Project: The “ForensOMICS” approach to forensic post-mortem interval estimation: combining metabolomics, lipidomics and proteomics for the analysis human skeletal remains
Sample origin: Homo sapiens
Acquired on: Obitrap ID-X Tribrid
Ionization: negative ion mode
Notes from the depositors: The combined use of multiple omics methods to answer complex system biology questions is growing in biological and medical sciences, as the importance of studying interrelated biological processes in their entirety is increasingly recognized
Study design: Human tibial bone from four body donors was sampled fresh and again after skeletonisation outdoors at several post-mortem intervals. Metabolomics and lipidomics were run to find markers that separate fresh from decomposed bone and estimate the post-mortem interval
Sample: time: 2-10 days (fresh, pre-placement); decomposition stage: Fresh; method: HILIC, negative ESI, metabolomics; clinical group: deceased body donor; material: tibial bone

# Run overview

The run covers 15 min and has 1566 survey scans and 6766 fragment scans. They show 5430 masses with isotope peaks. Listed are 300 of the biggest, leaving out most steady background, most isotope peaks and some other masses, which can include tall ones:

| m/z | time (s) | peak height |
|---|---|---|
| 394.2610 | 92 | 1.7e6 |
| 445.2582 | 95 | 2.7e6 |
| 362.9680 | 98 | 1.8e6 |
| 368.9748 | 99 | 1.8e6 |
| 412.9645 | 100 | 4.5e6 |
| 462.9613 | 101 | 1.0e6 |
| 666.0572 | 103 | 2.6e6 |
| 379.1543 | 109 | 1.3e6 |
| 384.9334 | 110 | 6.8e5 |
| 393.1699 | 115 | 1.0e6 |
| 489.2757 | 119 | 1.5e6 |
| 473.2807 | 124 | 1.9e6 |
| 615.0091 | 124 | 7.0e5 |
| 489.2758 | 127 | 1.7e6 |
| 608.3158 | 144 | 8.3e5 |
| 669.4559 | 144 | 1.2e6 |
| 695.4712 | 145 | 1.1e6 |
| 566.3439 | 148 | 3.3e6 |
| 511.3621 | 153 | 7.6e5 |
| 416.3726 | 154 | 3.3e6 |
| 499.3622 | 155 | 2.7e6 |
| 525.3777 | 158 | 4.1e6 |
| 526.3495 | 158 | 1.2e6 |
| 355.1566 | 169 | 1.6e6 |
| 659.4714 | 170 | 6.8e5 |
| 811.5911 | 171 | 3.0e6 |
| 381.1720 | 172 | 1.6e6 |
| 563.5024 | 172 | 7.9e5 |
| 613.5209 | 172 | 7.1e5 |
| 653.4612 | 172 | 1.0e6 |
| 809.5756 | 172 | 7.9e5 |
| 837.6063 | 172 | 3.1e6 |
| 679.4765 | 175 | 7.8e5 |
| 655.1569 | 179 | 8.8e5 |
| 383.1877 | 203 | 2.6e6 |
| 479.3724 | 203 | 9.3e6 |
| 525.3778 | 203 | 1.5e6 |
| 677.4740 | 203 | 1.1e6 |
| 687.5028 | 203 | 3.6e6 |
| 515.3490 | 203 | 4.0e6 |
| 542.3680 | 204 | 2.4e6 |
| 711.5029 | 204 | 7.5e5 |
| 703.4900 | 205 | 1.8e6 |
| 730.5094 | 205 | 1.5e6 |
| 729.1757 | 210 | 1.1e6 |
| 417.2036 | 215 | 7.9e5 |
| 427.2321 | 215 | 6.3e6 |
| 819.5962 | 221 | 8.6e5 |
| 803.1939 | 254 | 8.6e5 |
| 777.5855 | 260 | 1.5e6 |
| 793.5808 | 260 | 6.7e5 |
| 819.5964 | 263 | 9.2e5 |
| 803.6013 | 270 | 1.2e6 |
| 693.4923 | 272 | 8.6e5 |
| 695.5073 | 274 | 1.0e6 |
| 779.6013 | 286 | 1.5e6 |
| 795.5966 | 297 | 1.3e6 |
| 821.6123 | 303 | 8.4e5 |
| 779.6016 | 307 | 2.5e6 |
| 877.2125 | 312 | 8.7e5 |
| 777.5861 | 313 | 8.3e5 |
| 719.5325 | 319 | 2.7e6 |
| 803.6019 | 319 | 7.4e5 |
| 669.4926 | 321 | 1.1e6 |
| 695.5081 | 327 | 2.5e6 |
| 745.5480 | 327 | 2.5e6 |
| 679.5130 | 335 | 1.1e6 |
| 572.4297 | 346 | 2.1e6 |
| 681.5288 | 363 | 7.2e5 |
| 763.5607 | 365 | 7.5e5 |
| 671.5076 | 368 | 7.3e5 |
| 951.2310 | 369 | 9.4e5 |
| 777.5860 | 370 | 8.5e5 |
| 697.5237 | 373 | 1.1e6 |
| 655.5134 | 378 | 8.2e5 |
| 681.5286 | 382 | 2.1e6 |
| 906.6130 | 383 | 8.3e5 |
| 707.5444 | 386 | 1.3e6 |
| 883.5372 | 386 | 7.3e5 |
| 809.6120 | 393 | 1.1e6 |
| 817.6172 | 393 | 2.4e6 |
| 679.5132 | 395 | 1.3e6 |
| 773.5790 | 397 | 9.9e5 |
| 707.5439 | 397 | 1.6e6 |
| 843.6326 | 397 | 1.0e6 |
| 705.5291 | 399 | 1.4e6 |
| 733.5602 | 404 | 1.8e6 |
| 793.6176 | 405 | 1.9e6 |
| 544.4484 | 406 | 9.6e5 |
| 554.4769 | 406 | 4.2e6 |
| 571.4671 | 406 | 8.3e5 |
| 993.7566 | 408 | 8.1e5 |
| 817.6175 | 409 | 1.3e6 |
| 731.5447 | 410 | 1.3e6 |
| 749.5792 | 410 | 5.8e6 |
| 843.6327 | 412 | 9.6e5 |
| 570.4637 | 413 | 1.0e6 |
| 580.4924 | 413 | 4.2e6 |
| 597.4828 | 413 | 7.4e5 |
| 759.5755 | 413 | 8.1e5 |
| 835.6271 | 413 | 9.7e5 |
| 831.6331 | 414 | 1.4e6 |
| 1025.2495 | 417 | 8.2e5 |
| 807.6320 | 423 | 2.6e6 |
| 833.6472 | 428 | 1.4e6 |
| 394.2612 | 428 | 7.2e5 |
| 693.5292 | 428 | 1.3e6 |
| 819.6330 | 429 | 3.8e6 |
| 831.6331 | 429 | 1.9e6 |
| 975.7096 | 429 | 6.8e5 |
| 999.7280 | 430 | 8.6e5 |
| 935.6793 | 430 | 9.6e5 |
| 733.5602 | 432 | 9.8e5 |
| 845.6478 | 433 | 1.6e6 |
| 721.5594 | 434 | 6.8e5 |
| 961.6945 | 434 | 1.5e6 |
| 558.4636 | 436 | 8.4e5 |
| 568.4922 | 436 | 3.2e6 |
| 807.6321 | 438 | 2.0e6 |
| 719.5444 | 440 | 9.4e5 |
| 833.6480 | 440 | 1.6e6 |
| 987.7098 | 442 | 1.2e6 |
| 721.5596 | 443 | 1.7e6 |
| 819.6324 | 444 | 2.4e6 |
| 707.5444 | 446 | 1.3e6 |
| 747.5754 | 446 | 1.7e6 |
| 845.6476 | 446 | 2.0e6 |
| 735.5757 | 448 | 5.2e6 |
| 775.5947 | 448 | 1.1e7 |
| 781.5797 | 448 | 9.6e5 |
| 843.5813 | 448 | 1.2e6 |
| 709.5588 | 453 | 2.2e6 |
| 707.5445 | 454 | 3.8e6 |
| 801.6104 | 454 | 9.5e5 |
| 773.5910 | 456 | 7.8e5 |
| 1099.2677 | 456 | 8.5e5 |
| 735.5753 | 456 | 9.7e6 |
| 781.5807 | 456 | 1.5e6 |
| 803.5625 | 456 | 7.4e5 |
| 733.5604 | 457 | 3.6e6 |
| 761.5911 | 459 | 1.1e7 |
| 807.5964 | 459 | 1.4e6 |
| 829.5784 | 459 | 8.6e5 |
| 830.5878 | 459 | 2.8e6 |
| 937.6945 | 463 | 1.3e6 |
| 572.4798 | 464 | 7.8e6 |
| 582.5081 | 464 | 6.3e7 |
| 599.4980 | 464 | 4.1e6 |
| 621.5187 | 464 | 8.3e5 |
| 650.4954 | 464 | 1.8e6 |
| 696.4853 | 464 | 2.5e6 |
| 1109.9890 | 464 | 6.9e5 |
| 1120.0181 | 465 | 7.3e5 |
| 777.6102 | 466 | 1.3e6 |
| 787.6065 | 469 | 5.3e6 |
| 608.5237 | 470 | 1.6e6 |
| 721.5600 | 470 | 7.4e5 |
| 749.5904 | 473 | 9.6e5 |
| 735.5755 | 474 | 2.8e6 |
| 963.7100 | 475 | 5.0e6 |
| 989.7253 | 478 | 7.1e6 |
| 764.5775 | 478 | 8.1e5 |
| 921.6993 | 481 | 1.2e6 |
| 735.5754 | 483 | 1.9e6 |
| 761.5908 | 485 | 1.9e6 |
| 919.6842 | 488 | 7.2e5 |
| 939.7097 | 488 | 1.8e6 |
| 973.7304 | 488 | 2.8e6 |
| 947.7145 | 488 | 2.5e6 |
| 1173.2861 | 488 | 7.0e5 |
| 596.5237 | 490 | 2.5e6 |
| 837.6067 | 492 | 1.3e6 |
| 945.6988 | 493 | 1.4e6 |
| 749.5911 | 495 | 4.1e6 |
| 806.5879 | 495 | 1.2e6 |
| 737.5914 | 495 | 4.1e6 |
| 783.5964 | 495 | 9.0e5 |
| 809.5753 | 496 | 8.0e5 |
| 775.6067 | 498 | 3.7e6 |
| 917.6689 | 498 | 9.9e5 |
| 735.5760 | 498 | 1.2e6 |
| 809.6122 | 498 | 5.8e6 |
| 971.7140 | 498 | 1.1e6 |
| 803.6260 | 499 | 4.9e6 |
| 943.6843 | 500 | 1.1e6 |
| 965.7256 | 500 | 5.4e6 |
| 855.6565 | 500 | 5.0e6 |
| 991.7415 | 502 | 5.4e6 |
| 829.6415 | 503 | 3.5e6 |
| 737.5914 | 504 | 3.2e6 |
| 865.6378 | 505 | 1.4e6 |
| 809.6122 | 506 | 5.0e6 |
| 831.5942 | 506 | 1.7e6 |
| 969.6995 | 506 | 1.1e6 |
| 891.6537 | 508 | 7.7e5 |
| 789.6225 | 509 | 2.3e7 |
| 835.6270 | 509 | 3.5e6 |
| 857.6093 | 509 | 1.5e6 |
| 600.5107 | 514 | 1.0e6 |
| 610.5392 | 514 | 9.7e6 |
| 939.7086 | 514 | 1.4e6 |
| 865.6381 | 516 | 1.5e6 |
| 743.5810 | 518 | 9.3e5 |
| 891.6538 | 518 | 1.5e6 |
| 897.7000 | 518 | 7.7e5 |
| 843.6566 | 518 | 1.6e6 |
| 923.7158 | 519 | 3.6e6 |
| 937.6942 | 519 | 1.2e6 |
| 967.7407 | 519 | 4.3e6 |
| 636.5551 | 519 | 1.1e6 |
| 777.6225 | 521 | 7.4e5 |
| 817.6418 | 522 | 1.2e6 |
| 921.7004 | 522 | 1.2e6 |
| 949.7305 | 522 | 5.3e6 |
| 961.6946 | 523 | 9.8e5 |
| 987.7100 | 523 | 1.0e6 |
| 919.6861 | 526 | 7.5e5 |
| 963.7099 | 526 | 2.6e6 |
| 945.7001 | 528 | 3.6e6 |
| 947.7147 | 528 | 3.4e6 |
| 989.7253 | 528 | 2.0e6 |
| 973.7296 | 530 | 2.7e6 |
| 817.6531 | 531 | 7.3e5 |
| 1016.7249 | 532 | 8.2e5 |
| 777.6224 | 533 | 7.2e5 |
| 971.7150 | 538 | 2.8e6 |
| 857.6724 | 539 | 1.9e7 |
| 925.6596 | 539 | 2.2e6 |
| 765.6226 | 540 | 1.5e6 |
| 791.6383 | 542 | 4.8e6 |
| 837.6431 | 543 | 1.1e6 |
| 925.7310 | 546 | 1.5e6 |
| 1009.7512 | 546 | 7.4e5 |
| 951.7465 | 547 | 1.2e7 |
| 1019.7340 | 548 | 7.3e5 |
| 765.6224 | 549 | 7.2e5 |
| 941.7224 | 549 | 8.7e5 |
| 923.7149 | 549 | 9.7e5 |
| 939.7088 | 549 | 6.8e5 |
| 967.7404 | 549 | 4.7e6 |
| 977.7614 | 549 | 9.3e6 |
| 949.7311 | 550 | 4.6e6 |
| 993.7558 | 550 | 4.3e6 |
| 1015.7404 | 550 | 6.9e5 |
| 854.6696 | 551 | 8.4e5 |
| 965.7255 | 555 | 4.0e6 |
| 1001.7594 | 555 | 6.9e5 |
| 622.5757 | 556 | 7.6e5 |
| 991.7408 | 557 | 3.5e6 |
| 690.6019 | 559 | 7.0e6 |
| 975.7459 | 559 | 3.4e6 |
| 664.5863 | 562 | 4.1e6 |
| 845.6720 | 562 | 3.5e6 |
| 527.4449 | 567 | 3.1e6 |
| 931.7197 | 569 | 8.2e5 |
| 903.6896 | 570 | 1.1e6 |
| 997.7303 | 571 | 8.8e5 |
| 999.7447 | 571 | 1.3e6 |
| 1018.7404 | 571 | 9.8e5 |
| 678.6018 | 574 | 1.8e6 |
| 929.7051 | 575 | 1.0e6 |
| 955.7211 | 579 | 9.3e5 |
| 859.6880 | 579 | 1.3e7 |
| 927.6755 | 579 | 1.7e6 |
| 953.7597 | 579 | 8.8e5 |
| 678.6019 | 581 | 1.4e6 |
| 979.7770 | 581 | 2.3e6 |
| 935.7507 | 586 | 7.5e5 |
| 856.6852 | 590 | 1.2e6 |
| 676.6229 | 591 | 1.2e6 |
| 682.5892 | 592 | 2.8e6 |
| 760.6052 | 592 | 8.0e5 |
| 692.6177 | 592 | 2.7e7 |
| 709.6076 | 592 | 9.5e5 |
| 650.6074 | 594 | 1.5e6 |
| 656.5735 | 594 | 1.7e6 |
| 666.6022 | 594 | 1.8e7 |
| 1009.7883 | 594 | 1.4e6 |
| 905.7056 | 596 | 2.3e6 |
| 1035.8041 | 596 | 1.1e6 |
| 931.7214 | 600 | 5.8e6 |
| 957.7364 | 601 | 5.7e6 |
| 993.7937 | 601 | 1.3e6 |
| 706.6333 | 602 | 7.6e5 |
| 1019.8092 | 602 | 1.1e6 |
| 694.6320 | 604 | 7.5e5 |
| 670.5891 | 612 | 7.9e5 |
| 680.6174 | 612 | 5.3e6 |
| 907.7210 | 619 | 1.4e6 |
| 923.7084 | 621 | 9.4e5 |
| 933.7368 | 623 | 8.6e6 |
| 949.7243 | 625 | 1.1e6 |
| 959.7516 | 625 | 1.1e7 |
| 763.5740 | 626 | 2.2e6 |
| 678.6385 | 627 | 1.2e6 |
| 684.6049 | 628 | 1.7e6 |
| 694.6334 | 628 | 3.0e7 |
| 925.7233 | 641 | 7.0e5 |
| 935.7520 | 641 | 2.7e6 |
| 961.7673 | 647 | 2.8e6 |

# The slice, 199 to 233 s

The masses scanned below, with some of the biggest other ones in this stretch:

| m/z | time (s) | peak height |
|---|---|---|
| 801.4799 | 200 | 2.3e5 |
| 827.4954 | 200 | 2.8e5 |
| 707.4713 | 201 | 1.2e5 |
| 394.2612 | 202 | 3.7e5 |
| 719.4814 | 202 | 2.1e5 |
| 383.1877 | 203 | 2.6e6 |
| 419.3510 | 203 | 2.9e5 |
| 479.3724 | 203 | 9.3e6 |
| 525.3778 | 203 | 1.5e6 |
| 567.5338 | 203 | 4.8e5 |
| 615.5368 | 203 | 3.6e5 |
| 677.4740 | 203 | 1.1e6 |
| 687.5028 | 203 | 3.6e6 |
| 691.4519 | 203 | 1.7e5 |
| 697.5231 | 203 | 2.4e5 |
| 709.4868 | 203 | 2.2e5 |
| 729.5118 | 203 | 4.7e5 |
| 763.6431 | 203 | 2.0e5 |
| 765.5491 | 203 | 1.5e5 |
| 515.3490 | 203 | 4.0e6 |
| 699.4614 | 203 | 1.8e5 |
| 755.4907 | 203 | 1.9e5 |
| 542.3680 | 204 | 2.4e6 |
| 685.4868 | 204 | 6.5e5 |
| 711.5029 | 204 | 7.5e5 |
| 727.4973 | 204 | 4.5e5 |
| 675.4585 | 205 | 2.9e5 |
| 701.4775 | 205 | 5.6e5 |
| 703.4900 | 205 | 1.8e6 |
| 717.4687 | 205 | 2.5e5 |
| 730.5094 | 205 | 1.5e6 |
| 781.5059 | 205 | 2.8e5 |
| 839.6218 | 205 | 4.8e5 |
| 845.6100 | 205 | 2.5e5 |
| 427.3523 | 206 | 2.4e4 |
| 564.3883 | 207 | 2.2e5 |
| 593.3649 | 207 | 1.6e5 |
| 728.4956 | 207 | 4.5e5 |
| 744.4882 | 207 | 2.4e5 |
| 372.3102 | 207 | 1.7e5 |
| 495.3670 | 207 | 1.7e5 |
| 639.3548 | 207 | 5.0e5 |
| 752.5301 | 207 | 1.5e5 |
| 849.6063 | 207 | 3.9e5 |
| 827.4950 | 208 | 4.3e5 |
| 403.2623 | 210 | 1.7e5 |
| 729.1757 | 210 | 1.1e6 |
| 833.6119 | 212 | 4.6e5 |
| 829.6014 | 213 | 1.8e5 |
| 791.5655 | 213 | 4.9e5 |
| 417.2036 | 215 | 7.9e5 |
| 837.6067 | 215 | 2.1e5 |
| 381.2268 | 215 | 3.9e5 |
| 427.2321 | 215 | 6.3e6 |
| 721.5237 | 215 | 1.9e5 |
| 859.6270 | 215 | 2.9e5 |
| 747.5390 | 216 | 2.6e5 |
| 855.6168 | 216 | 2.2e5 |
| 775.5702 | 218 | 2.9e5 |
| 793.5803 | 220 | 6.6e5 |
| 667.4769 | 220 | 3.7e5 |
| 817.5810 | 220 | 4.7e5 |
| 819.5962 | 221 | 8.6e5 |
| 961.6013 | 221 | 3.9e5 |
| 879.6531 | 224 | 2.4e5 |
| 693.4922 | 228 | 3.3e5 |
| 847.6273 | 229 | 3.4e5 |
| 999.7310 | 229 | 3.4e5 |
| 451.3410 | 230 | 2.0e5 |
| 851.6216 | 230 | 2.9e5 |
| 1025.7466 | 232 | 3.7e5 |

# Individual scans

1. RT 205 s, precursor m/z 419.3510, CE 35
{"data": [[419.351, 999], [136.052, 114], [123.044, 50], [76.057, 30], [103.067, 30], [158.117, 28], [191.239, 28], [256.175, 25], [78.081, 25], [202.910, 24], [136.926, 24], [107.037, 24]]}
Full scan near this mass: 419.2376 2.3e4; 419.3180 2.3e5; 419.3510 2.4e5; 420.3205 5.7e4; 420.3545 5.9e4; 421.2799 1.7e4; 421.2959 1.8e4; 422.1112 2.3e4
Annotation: Best ion formula, uncertain: C27H47O3-. Another ion of the same compound would help confirm this. The spectrum may be mixed.

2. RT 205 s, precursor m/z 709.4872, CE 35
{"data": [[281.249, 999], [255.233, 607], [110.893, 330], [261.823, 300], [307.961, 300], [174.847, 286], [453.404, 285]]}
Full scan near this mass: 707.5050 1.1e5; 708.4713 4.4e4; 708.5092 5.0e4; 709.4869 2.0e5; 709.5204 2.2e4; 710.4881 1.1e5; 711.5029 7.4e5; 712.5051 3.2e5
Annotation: Composition C38H70NaO10-; not identified further. Another ion of the same compound would help confirm this. Confidence 0.97.
Fragment ions: m/z 255.233 C16H31O2-; m/z 281.249 C18H33O2-; m/z 453.404 C30H54NaO-

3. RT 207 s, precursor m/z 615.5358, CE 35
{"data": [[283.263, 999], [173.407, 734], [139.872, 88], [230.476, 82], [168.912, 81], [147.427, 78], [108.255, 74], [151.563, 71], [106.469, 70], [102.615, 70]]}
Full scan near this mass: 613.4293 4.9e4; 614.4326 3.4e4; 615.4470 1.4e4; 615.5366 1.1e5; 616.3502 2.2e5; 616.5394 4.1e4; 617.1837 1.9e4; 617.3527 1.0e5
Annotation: Best ion formula, uncertain: C40H71O4-. Confidence 0.64.
Fragment ions: m/z 283.263 C18H35O2-

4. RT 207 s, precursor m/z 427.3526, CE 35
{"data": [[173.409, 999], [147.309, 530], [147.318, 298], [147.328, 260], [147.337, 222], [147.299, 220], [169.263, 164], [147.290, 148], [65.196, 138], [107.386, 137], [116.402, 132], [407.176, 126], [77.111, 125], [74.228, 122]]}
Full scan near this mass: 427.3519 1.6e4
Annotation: Best ion formula, uncertain: C24H47N2O4-. This scan alone may not settle the call. Some main peaks are unassigned, so the spectrum may be mixed.

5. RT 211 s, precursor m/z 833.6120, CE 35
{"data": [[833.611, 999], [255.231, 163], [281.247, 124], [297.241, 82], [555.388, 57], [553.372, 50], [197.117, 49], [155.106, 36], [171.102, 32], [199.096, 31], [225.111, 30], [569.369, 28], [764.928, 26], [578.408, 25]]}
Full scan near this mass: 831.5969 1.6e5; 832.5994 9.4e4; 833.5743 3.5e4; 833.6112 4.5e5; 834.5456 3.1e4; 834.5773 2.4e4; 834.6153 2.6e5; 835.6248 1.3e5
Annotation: Best ion formula, uncertain: C49H85O10-.
Fragment ions: m/z 155.106 C9H15O2-; m/z 171.102 C9H15O3-; m/z 197.117 C11H17O3-; m/z 199.096 C10H15O4-; m/z 225.111 C12H17O4-; m/z 255.231 C16H31O2-; m/z 281.247 C18H33O2-; m/z 297.241 C18H33O3-; m/z 553.372 C31H53O8-; m/z 555.388 C31H55O8-; m/z 569.369 C31H53O9-; m/z 833.611 C49H85O10- (precursor)

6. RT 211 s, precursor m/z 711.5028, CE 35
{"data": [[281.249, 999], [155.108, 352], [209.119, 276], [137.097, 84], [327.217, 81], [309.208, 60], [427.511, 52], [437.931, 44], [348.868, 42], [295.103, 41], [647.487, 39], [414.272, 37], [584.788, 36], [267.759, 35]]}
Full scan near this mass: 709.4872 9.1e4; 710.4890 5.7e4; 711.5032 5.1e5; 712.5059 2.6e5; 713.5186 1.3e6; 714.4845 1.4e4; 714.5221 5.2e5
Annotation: Best ion formula, uncertain: C40H71O10-.
Fragment ions: m/z 137.097 C9H13O-; m/z 155.108 C9H15O2-; m/z 209.119 C12H17O3-; m/z 281.249 C18H33O2-; m/z 295.103 C11H19O9-; m/z 309.208 C18H29O4-; m/z 327.217 C18H31O5-

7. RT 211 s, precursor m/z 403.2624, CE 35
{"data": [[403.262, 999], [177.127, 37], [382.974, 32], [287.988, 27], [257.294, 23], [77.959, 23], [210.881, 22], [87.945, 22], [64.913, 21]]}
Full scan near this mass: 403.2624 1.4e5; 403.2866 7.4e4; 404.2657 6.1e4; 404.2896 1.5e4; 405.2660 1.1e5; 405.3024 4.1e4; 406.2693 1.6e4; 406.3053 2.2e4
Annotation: Composition C28H35O2-; not identified further. This scan alone may not settle the call.

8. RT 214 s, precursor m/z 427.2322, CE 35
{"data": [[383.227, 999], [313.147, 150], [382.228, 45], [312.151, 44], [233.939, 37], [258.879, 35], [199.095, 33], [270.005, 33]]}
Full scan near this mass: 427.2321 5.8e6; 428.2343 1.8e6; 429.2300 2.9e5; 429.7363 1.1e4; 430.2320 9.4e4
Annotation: Best ion formula, uncertain: C22H35O8-. This scan alone may not settle the call. Some main peaks are unassigned, so the spectrum may be mixed.

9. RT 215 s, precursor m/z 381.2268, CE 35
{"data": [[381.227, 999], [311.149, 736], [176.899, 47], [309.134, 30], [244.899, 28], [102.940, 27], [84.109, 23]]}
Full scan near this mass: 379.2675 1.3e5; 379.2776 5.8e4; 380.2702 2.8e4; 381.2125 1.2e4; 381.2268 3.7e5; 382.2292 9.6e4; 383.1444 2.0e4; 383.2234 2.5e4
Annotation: Comes out with scan 8, and the two masses fit one molecule, C21H34O6, as [M+HCOO]- there and [M-H]- here. So this ion is probably C21H33O6-.
Fragment ions: m/z 309.134 C16H21O6- (loss of C5H12); m/z 311.149 C16H23O6- (loss of C5H10); m/z 381.227 C21H33O6- (precursor)

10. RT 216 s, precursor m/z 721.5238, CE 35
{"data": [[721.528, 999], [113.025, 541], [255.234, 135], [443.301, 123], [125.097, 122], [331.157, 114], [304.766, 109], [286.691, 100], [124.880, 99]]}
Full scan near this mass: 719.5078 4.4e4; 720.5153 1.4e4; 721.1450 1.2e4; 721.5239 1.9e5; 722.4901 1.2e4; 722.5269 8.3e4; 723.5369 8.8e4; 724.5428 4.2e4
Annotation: Candidate ion formulas, none certain: C42H73O9- 0.45. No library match.

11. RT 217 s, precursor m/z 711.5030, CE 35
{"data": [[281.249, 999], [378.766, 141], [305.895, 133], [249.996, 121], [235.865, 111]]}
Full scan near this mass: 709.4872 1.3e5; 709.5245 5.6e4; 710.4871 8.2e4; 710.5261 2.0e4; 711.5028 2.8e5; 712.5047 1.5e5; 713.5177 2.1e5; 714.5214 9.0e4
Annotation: Candidate ion formulas, none certain: C40H71O10- 0.38. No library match.

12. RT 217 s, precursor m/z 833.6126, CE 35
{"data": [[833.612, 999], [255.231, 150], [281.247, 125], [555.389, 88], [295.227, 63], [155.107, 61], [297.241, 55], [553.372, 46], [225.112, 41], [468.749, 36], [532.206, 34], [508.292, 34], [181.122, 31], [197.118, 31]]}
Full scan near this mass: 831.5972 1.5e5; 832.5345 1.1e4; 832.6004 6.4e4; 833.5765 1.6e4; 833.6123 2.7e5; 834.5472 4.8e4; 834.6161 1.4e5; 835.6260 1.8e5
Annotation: Best ion formula, uncertain: C49H85O10-.
Fragment ions: m/z 155.107 C9H15O2-; m/z 181.122 C11H17O2-; m/z 197.118 C11H17O3-; m/z 225.112 C12H17O4-; m/z 255.231 C16H31O2-; m/z 281.247 C18H33O2-; m/z 295.227 C18H31O3-; m/z 297.241 C18H33O3-; m/z 553.372 C31H53O8-; m/z 555.389 C31H55O8-; m/z 833.612 C49H85O10- (precursor)

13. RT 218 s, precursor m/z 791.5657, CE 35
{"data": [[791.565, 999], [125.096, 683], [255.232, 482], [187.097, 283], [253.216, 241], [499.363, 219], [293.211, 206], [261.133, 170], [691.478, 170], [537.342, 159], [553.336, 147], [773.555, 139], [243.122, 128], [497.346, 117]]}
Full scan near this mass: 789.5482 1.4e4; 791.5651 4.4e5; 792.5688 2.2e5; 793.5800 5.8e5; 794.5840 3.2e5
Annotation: Best ion formula, uncertain: C46H79O10-.
Fragment ions: m/z 125.096 C8H13O-; m/z 187.097 C9H15O4-; m/z 243.122 C12H19O5-; m/z 253.216 C16H29O2-; m/z 255.232 C16H31O2-; m/z 261.133 C12H21O6-; m/z 293.211 C18H29O3-; m/z 497.346 C28H49O7-; m/z 499.363 C28H51O7-; m/z 537.342 C30H49O8-; m/z 553.336 C30H49O9-; m/z 691.478 C40H67O9- (loss of C6H12O); m/z 773.555 C46H77O9- (loss of H2O); m/z 791.565 C46H79O10- (precursor)

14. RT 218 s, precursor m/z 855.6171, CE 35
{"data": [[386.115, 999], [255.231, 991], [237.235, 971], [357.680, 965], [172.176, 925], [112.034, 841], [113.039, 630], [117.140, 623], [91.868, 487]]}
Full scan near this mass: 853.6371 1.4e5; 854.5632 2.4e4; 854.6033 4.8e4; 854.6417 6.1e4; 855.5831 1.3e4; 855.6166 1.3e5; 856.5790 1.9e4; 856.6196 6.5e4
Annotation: Best ion formula, uncertain: C48H87O12-. Another ion of the same compound would help confirm this.

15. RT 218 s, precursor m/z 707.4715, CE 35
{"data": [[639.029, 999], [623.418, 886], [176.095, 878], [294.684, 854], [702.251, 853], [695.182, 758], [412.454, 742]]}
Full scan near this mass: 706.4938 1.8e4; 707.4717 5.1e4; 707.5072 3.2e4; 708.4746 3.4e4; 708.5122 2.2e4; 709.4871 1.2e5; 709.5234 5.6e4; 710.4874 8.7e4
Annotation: Best ion formula, uncertain: C40H67O10-. This scan alone may not settle the call. Some main peaks are unassigned, so the spectrum may be mixed.

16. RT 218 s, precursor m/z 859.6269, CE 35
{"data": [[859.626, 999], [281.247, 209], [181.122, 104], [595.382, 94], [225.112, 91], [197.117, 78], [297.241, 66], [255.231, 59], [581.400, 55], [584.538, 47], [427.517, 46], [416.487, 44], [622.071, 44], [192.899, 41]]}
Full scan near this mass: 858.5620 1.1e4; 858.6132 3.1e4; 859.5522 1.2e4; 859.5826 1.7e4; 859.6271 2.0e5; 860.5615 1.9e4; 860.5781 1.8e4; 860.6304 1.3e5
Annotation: Best ion formula, uncertain: C51H87O10-.
Fragment ions: m/z 181.122 C11H17O2-; m/z 197.117 C11H17O3-; m/z 225.112 C12H17O4-; m/z 255.231 C16H31O2-; m/z 281.247 C18H33O2-; m/z 297.241 C18H33O3-; m/z 581.400 C33H57O8-; m/z 595.382 C33H55O9-; m/z 859.626 C51H87O10- (precursor)

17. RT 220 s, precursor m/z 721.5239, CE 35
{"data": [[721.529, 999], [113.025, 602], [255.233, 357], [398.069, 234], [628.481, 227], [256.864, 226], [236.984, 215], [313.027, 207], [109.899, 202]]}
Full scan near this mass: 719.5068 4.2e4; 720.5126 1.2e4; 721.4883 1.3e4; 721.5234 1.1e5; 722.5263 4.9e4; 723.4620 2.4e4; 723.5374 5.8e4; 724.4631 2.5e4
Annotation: Best ion formula, uncertain: C42H73O9-. This scan alone may not settle the call.

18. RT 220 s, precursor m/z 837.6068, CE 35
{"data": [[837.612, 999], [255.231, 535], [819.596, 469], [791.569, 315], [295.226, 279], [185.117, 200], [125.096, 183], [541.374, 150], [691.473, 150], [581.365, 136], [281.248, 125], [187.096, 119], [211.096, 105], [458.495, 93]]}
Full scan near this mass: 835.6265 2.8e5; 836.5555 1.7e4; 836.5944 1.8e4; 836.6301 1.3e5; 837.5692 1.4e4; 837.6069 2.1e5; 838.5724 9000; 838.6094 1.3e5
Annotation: Best ion formula, uncertain: C48H85O11-. Another ion of the same compound would help confirm this. Confidence 0.51.
Fragment ions: m/z 125.096 C8H13O-; m/z 185.117 C10H17O3-; m/z 187.096 C9H15O4-; m/z 211.096 C11H15O4-; m/z 255.231 C16H31O2-; m/z 281.248 C18H33O2-; m/z 295.226 C18H31O3-; m/z 541.374 C30H53O8-; m/z 581.365 C32H53O9-; m/z 691.473 C40H67O9- (loss of C8H18O2); m/z 791.569 C46H79O10- (loss of C2H6O); m/z 819.596 C48H83O10- (loss of H2O); m/z 837.612 C48H85O11- (precursor)

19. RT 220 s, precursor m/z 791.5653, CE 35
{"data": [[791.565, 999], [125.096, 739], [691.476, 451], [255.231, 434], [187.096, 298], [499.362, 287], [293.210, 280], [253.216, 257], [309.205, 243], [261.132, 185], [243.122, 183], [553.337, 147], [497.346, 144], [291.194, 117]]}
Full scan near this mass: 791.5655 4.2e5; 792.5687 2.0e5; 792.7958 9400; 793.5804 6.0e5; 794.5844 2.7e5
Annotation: Best ion formula, uncertain: C46H79O10-.
Fragment ions: m/z 125.096 C8H13O-; m/z 187.096 C9H15O4-; m/z 243.122 C12H19O5-; m/z 253.216 C16H29O2-; m/z 255.231 C16H31O2-; m/z 261.132 C12H21O6-; m/z 291.194 C18H27O3-; m/z 293.210 C18H29O3-; m/z 309.205 C18H29O4-; m/z 497.346 C28H49O7-; m/z 499.362 C28H51O7-; m/z 553.337 C30H49O9-; m/z 691.476 C40H67O9- (loss of C6H12O); m/z 791.565 C46H79O10- (precursor)

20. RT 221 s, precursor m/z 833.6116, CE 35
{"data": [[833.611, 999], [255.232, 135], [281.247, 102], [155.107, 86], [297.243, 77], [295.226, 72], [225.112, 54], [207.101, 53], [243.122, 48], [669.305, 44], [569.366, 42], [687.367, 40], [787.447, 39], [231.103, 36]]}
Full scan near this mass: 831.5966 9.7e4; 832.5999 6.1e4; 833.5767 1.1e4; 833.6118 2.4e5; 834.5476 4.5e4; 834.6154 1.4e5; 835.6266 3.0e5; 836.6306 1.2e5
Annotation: Best ion formula, uncertain: C49H85O10-.
Fragment ions: m/z 155.107 C9H15O2-; m/z 207.101 C12H15O3-; m/z 225.112 C12H17O4-; m/z 231.103 C14H15O3-; m/z 243.122 C12H19O5-; m/z 255.232 C16H31O2-; m/z 281.247 C18H33O2-; m/z 295.226 C18H31O3-; m/z 297.243 C18H33O3-; m/z 569.366 C31H53O9-; m/z 833.611 C49H85O10- (precursor)

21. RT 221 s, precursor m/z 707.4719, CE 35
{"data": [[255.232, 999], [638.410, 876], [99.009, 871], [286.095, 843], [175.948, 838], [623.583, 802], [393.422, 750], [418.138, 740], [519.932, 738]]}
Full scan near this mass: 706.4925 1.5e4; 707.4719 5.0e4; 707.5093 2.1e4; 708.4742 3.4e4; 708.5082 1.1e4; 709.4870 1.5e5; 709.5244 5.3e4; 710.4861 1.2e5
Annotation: Best ion formula, uncertain: C40H67O10-. This scan alone may not settle the call. Some main peaks are unassigned, so the spectrum may be mixed.

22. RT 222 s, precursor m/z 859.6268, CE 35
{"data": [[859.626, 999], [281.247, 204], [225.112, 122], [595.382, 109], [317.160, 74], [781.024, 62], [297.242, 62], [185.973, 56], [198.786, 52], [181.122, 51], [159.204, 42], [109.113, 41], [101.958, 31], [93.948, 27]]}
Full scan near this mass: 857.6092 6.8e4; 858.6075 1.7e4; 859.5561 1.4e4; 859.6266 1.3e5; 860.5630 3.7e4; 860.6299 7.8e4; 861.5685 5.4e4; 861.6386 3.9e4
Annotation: Best ion formula, uncertain: C51H87O10-.
Fragment ions: m/z 181.122 C11H17O2-; m/z 225.112 C12H17O4-; m/z 281.247 C18H33O2-; m/z 297.242 C18H33O3-; m/z 317.160 C15H25O7-; m/z 595.382 C33H55O9-; m/z 859.626 C51H87O10- (precursor)

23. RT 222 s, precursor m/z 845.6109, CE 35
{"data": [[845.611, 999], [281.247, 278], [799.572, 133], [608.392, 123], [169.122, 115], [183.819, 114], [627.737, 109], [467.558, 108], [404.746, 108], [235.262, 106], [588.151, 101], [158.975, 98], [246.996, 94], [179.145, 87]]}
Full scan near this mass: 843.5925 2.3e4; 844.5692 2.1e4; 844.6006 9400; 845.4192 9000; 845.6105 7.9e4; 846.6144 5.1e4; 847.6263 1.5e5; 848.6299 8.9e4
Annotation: Losses from the precursor: C2H6O to 799.572. No formula scored well. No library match.

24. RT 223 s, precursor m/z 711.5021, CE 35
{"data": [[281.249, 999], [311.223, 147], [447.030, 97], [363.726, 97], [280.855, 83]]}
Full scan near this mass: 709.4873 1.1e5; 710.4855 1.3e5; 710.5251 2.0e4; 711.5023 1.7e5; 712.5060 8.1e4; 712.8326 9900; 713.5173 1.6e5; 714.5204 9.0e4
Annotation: Candidate ion formulas, none certain: C40H71O10- 0.22; C47H67O5- 0.08. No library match.

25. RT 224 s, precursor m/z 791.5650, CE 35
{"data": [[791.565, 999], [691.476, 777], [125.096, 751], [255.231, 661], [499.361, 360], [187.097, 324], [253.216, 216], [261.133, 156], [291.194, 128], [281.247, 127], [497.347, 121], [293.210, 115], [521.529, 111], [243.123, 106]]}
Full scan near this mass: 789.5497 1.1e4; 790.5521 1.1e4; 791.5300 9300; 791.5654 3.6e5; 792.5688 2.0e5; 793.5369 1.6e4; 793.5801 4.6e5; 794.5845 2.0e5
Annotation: Best ion formula, uncertain: C46H79O10-.
Fragment ions: m/z 125.096 C8H13O-; m/z 187.097 C9H15O4-; m/z 243.123 C12H19O5-; m/z 253.216 C16H29O2-; m/z 255.231 C16H31O2-; m/z 261.133 C12H21O6-; m/z 281.247 C18H33O2-; m/z 291.194 C18H27O3-; m/z 293.210 C18H29O3-; m/z 497.347 C28H49O7-; m/z 499.361 C28H51O7-; m/z 521.529 C35H69O2-; m/z 691.476 C40H67O9- (loss of C6H12O); m/z 791.565 C46H79O10- (precursor)

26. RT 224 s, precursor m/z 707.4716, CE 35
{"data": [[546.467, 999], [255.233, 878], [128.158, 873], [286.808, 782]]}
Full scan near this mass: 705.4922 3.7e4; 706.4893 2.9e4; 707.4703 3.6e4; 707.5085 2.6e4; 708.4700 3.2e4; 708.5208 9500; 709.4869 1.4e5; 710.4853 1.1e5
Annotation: Best ion formula, uncertain: C40H67O10-. This scan alone may not settle the call. Confidence 0.83.
Fragment ions: m/z 255.233 C16H31O2-

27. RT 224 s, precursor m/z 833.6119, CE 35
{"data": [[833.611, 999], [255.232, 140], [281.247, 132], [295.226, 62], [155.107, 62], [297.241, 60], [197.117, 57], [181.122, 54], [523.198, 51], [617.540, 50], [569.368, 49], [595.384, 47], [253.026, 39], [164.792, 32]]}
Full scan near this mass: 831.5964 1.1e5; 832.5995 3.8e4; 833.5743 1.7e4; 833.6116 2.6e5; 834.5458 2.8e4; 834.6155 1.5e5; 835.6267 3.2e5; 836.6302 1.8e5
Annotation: Best ion formula, uncertain: C49H85O10-.
Fragment ions: m/z 155.107 C9H15O2-; m/z 181.122 C11H17O2-; m/z 197.117 C11H17O3-; m/z 255.232 C16H31O2-; m/z 281.247 C18H33O2-; m/z 295.226 C18H31O3-; m/z 297.241 C18H33O3-; m/z 569.368 C31H53O9-; m/z 595.384 C33H55O9-; m/z 833.611 C49H85O10- (precursor)

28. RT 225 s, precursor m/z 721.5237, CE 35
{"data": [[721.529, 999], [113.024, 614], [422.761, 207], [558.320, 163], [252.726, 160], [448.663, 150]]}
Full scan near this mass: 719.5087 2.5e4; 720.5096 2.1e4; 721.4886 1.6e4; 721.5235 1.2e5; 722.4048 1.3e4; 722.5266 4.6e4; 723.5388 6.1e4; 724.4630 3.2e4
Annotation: Best ion formula, uncertain: C42H73O9-. This scan alone may not settle the call.

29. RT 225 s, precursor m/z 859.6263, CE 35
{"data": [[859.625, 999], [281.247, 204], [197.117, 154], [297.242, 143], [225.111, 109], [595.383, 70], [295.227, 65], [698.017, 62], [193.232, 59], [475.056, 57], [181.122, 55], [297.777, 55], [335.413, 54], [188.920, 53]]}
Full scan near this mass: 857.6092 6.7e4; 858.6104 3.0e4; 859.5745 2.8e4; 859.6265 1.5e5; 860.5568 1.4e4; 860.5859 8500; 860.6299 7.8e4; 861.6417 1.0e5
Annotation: Best ion formula, uncertain: C51H87O10-.
Fragment ions: m/z 181.122 C11H17O2-; m/z 197.117 C11H17O3-; m/z 225.111 C12H17O4-; m/z 281.247 C18H33O2-; m/z 295.227 C18H31O3-; m/z 297.242 C18H33O3-; m/z 595.383 C33H55O9-; m/z 859.625 C51H87O10- (precursor)

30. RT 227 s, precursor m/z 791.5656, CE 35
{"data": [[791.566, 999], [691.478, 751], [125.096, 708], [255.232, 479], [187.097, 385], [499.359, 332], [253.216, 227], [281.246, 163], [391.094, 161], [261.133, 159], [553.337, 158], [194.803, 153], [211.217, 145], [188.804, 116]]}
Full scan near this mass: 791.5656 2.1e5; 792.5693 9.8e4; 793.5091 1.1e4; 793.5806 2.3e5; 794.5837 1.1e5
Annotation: Best ion formula, uncertain: C46H79O10-.
Fragment ions: m/z 125.096 C8H13O-; m/z 187.097 C9H15O4-; m/z 253.216 C16H29O2-; m/z 255.232 C16H31O2-; m/z 261.133 C12H21O6-; m/z 281.246 C18H33O2-; m/z 499.359 C28H51O7-; m/z 553.337 C30H49O9-; m/z 691.478 C40H67O9- (loss of C6H12O); m/z 791.566 C46H79O10- (precursor)

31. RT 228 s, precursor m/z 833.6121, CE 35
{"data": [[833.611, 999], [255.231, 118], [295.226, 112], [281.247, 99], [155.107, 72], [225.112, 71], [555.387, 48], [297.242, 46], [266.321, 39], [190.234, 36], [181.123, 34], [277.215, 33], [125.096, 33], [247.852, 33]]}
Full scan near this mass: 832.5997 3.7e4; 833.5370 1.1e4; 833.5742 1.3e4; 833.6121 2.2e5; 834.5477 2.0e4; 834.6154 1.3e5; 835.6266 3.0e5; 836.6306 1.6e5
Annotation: Best ion formula, uncertain: C49H85O10-.
Fragment ions: m/z 125.096 C8H13O-; m/z 155.107 C9H15O2-; m/z 181.123 C11H17O2-; m/z 225.112 C12H17O4-; m/z 255.231 C16H31O2-; m/z 277.215 C18H29O2-; m/z 281.247 C18H33O2-; m/z 295.226 C18H31O3-; m/z 297.242 C18H33O3-; m/z 555.387 C31H55O8-; m/z 833.611 C49H85O10- (precursor)

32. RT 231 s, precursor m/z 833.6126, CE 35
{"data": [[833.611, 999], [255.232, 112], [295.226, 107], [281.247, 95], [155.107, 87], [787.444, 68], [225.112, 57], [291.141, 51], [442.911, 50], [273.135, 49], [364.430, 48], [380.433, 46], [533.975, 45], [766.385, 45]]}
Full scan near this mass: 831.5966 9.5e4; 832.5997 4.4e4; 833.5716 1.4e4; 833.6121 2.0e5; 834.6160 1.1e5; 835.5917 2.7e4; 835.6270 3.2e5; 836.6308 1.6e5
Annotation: Best ion formula, uncertain: C49H85O10-.
Fragment ions: m/z 155.107 C9H15O2-; m/z 225.112 C12H17O4-; m/z 255.232 C16H31O2-; m/z 273.135 C13H21O6-; m/z 281.247 C18H33O2-; m/z 295.226 C18H31O3-; m/z 833.611 C49H85O10- (precursor)

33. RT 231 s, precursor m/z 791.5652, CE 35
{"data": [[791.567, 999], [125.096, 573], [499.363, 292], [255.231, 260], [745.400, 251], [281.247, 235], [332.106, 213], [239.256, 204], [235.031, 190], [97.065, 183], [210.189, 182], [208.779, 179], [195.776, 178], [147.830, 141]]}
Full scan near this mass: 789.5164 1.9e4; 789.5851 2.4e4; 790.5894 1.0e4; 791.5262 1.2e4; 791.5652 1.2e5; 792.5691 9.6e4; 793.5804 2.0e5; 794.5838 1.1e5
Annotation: Best ion formula, uncertain: C46H79O10-.
Fragment ions: m/z 97.065 C6H9O-; m/z 125.096 C8H13O-; m/z 255.231 C16H31O2-; m/z 281.247 C18H33O2-; m/z 499.363 C28H51O7-; m/z 791.567 C46H79O10- (precursor)

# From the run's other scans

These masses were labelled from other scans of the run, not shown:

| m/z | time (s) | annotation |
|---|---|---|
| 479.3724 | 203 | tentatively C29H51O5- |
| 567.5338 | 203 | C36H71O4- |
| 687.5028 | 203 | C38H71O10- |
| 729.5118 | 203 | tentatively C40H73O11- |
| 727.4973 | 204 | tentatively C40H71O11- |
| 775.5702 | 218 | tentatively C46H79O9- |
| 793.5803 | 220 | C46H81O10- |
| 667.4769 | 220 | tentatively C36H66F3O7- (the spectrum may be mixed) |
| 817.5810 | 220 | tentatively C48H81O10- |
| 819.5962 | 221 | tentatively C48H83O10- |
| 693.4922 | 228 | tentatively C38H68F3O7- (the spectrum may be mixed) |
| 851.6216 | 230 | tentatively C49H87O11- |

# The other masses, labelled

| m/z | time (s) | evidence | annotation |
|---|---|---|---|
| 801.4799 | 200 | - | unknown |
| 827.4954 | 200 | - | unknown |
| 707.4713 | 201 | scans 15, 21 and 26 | tentatively C40H67O10- (the spectrum may be mixed) |
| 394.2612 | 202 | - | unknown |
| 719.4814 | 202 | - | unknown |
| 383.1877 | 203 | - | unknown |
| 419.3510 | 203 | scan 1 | tentatively C27H47O3- (the spectrum may be mixed) |
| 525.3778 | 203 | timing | probably [M+HCOO]- of the molecule that gives 479.3724 (tentatively C29H52O5) |
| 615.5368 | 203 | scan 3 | tentatively C40H71O4- |
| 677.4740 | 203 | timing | probably [M+Cl]- of the molecule that gives 687.5028 (C37H70O8) |
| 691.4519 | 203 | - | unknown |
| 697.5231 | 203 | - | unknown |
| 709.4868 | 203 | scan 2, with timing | probably [M-H+HCOONa]- of the molecule that gives 687.5028 (C37H70O8) |
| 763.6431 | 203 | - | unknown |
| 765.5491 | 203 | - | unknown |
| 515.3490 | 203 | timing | probably [M+Cl]- of the molecule that gives 479.3724 (tentatively C29H52O5) |
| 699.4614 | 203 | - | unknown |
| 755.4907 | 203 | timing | probably [M+HCOO+HCOONa]- of the molecule that gives 687.5028 (C37H70O8) |
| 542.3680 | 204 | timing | probably [M+NO3]- of the molecule that gives 479.3724 (tentatively C29H52O5) |
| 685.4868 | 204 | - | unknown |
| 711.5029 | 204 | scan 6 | tentatively C40H71O10- |
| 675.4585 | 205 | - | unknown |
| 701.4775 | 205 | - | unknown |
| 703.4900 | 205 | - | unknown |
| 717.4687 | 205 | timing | probably [M+Cl]- of the molecule that gives 727.4973 (tentatively C39H70O9) |
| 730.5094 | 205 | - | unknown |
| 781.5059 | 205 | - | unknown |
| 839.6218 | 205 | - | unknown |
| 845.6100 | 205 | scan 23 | unknown |
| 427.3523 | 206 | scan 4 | tentatively C24H47N2O4- (the spectrum may be mixed) |
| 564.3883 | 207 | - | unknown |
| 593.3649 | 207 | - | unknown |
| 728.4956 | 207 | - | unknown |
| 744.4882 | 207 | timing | probably [M+NO3]- of the molecule that gives 727.4973 (tentatively C39H70O9) |
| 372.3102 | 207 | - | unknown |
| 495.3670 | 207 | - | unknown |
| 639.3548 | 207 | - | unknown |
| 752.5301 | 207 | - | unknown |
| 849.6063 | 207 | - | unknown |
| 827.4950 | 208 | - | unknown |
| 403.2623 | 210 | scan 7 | probably C28H35O2- |
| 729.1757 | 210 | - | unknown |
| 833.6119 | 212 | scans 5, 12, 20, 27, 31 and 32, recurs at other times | tentatively C49H85O10- (perhaps background, or a peak's tail) |
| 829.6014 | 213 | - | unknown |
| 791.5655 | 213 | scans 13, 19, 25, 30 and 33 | tentatively C46H79O10- |
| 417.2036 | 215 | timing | probably [M+Cl]- of the molecule that gives 427.2321 (tentatively C21H34O6) |
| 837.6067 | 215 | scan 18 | tentatively C48H85O11- |
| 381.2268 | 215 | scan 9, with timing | probably [M-H]- of the molecule that gives 427.2321 (tentatively C21H34O6) |
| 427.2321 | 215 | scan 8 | tentatively C22H35O8- (the spectrum may be mixed), which with 381.2268 and 417.2036 fits [M+HCOO]- of C21H34O6 |
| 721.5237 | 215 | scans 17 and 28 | tentatively C42H73O9- |
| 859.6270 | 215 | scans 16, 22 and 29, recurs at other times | tentatively C51H87O10- (perhaps background, or a peak's tail) |
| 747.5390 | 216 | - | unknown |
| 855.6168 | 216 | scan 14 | tentatively C48H87O12- |
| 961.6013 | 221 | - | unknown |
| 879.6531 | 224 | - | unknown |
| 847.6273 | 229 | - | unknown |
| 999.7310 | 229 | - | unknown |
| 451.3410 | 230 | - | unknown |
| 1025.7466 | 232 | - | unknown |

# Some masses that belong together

- At 203 s, 4 masses probably come from one molecule, C29H52O5: 479.3724 [M-H]-, 525.3778 [M+HCOO]-, 515.3490 [M+Cl]- and 542.3680 [M+NO3]-.
- At 203 s, 4 masses probably come from one molecule, C37H70O8: 687.5028 [M+HCOO]-, 677.4740 [M+Cl]-, 709.4868 [M-H+HCOONa]- and 755.4907 [M+HCOO+HCOONa]-.
- At 204 s, 3 masses probably come from one molecule, C39H70O9: 727.4973 [M+HCOO]-, 717.4687 [M+Cl]- and 744.4882 [M+NO3]-.
- At 215 s, 3 masses probably come from one molecule, C21H34O6: 427.2321 [M+HCOO]-, 381.2268 [M-H]- and 417.2036 [M+Cl]-.